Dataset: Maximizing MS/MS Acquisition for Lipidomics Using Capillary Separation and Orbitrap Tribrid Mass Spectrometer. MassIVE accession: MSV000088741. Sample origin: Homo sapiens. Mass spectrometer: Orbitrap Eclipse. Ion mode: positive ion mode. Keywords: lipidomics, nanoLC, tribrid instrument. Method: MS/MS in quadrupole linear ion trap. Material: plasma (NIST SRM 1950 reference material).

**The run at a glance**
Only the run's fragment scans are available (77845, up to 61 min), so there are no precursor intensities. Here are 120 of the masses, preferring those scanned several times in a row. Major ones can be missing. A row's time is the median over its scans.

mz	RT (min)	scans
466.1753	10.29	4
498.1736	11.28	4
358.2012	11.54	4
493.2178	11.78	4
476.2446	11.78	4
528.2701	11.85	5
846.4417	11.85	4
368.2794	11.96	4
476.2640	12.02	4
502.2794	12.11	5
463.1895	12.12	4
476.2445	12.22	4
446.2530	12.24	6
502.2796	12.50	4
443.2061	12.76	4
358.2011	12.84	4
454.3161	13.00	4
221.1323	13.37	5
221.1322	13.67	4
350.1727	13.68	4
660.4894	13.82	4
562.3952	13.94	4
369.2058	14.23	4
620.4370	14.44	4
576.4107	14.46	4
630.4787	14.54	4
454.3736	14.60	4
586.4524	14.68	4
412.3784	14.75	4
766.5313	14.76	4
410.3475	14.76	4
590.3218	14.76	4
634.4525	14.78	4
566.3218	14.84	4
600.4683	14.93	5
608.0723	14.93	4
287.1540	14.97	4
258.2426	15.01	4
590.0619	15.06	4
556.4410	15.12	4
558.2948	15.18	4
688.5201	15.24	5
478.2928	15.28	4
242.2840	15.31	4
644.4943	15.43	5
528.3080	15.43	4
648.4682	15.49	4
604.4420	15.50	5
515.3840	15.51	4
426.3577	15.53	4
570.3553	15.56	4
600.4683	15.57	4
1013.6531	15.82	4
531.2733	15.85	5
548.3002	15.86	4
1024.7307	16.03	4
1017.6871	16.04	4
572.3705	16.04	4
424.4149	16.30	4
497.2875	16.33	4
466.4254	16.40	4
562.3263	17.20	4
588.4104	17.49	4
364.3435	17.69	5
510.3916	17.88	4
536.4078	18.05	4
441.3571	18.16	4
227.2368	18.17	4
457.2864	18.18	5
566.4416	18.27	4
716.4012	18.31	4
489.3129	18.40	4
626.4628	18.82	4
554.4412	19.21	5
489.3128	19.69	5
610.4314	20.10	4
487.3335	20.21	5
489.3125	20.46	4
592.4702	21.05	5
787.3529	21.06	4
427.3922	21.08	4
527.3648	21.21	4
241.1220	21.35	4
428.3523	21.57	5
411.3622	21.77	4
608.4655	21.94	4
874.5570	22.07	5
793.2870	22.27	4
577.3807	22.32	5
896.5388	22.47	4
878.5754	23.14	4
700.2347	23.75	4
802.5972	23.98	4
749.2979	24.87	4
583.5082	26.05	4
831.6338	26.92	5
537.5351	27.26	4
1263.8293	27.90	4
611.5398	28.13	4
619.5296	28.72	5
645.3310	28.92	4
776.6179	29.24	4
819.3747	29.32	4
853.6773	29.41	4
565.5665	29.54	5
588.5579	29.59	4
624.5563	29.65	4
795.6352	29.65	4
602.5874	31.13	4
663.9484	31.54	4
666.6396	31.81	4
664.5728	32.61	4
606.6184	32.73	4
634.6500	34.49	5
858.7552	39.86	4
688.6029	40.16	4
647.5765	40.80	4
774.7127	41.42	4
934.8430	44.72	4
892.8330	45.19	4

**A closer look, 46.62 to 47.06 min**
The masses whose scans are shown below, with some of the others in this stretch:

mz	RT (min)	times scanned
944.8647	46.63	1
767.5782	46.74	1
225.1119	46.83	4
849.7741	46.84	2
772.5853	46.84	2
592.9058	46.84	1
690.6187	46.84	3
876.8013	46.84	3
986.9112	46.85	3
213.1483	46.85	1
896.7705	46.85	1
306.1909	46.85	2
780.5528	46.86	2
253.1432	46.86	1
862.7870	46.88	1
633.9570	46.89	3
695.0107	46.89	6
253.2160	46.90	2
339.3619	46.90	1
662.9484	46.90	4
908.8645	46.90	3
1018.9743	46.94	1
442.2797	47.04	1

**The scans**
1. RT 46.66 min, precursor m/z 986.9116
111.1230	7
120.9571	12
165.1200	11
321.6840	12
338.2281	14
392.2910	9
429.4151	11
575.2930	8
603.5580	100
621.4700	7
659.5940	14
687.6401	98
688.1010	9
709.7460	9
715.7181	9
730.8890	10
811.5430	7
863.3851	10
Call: Composition C63H120NO6+; not identified further.

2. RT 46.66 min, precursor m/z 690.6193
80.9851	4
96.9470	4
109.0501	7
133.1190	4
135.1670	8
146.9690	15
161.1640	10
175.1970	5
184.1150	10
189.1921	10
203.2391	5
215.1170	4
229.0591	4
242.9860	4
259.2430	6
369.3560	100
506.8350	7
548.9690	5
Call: Ion formula probably C47H80NO2+. Some main peaks are unassigned, so the spectrum may be mixed.

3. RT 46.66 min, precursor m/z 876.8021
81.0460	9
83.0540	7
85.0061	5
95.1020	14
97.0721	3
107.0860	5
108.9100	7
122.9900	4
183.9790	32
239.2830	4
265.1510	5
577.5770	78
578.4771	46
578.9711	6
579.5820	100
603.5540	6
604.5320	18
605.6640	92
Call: Ion formula probably C55H106NO6+.

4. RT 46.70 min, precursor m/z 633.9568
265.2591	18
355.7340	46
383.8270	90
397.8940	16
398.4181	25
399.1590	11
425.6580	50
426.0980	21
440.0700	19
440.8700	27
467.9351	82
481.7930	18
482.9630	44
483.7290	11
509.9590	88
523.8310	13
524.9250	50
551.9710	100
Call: Reads as inorganic or metal-containing ion.

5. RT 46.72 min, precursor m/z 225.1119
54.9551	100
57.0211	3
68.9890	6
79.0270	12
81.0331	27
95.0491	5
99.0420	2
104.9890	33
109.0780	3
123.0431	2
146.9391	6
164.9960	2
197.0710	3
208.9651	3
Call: Composition C12H17O4+; not identified further. A better scan would help confirm this.

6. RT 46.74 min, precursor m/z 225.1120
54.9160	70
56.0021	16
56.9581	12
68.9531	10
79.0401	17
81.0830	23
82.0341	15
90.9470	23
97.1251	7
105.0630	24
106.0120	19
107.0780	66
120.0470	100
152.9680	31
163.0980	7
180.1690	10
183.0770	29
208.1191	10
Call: Composition C12H17O4+; not identified further. A better scan would help confirm this. Some main peaks are unassigned, so the spectrum may be mixed.

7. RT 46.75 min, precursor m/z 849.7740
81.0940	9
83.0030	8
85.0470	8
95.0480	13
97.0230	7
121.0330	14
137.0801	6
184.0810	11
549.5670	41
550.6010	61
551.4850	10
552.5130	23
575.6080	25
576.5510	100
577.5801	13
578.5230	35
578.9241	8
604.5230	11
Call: Ion formula probably C53H102NO6+. The selected precursor is its M+1 isotope peak.

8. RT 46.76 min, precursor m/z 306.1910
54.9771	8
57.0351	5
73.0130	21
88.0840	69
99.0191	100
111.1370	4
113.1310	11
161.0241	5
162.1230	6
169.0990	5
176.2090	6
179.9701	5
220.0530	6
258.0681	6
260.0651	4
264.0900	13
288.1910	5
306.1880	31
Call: Formula: undetermined. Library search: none.

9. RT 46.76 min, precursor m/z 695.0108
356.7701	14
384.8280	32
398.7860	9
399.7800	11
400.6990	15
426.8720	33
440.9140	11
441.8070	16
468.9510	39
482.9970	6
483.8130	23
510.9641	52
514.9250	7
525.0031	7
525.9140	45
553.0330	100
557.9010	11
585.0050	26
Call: Reads as inorganic or metal-containing ion.

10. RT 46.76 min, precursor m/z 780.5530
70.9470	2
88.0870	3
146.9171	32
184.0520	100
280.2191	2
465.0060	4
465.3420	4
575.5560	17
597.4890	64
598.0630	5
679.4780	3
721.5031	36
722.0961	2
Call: Ion formula probably C42H80NNaO8P+. This ion alone may not settle the call.

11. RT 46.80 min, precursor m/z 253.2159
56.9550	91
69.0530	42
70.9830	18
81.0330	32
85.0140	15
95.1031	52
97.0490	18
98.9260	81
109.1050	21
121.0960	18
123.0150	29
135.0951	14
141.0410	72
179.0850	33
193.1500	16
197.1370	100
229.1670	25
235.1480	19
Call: Formula: undetermined. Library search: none.

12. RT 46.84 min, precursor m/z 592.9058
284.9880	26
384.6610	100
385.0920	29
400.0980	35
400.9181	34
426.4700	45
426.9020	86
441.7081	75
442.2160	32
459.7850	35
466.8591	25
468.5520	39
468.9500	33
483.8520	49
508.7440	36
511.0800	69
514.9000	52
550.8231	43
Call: Reads as inorganic or metal-containing ion.

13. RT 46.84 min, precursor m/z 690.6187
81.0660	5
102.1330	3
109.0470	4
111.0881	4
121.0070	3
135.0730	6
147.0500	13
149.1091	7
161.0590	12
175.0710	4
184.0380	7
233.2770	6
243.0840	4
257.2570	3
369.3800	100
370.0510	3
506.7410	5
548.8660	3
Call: Ion formula probably C47H80NO2+. A better scan would help confirm this. Some main peaks are unassigned, so the spectrum may be mixed.

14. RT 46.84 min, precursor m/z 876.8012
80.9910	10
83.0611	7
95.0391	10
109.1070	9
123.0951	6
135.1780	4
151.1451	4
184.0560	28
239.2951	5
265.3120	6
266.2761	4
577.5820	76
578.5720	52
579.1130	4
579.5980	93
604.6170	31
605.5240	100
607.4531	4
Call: Ion formula probably C55H106NO6+.

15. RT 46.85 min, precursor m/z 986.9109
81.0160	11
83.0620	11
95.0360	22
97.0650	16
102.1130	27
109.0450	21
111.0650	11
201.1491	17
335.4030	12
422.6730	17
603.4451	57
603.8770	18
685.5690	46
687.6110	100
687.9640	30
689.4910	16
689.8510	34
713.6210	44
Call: Composition C63H120NO6+; not identified further. Some main peaks are unassigned, so the spectrum may be mixed.

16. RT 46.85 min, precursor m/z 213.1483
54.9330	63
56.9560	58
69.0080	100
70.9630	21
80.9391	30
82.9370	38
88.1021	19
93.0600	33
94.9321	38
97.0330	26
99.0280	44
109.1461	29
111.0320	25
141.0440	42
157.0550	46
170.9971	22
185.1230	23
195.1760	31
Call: Formula: undetermined. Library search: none.

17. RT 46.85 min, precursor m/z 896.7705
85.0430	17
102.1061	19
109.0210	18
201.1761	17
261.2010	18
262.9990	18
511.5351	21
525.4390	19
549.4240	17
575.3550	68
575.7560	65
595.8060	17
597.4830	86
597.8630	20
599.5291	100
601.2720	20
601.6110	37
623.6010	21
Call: Composition C57H102NO6+; not identified further.

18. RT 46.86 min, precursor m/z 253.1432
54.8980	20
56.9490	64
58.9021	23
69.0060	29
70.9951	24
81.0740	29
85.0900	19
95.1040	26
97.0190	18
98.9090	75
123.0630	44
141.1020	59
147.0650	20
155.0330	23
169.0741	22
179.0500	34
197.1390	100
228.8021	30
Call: Formula: undetermined. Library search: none.

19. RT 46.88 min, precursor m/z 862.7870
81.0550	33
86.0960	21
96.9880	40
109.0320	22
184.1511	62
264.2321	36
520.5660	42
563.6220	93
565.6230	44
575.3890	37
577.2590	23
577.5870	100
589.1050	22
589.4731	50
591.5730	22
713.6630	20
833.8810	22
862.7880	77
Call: Ion formula probably C54H104NO6+.

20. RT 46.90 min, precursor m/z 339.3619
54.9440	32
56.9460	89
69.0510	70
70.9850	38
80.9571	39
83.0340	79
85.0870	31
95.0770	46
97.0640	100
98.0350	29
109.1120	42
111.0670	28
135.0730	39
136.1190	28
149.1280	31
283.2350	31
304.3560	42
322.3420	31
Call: Formula: undetermined. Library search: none.

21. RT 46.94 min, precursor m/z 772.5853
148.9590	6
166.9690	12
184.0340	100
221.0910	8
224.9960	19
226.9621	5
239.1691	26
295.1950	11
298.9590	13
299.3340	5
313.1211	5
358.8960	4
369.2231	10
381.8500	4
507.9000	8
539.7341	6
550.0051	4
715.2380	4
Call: Ion formula probably C43H83NO8P+. A better scan would help confirm this.

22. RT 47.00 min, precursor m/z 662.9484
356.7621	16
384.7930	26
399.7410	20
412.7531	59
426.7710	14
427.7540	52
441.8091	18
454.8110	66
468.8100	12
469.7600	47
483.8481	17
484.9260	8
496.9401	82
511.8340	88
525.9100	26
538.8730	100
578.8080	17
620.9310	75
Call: Reads as inorganic or metal-containing ion.

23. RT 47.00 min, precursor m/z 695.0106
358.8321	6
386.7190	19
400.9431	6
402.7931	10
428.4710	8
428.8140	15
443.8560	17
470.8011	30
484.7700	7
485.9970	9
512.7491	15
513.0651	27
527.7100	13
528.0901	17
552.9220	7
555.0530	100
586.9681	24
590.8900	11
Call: Reads as inorganic or metal-containing ion.

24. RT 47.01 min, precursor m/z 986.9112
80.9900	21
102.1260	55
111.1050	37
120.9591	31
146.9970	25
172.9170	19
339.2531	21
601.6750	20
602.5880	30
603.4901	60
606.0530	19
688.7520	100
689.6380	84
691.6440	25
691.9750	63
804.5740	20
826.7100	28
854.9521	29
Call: Ion formula probably C63H120NO6+. Some main peaks are unassigned, so the spectrum may be mixed.

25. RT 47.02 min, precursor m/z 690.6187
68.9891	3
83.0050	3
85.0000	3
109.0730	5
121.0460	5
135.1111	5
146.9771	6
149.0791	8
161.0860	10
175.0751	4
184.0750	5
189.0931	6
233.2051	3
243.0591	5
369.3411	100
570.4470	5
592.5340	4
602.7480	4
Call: Ion formula probably C47H80NO2+. A better scan would help confirm this.

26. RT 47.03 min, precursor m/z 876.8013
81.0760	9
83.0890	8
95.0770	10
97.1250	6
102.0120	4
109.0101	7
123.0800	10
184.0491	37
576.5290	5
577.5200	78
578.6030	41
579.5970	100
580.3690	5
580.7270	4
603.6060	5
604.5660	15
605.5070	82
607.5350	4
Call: Ion formula probably C55H106NO6+.

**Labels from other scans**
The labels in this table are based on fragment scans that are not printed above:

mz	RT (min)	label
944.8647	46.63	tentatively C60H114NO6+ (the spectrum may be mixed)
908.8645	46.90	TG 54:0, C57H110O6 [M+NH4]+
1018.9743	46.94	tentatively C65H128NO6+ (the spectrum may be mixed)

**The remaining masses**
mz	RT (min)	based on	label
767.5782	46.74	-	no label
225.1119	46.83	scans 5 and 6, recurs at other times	probably C12H17O4+ (perhaps background, or a peak's tail)
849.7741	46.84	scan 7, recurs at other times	perhaps an isotope peak of C53H102NO6+ (perhaps background, or a peak's tail)
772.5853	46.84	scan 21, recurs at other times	tentatively C43H83NO8P+ (perhaps background, or a peak's tail)
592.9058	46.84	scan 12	probably an inorganic or metal-containing ion
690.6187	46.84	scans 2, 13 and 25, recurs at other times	tentatively C47H80NO2+ (the spectrum may be mixed) (perhaps background, or a peak's tail)
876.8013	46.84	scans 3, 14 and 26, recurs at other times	tentatively C55H106NO6+ (perhaps background, or a peak's tail)
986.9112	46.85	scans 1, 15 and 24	probably C63H120NO6+
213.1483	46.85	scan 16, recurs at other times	no label (perhaps background, or a peak's tail)
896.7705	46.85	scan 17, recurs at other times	probably C57H102NO6+ (perhaps background, or a peak's tail)
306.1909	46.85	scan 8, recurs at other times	no label (perhaps background, or a peak's tail)
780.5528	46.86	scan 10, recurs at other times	tentatively C42H80NNaO8P+ (perhaps background, or a peak's tail)
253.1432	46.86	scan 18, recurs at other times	no label (perhaps background, or a peak's tail)
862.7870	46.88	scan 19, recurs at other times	tentatively C54H104NO6+ (perhaps background, or a peak's tail)
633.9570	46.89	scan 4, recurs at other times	probably an inorganic or metal-containing ion (perhaps background, or a peak's tail)
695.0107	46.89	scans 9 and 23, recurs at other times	probably an inorganic or metal-containing ion (perhaps background, or a peak's tail)
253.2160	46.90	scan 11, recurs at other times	no label (perhaps background, or a peak's tail)
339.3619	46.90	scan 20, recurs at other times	no label (perhaps background, or a peak's tail)
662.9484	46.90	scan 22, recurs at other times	probably an inorganic or metal-containing ion (perhaps background, or a peak's tail)
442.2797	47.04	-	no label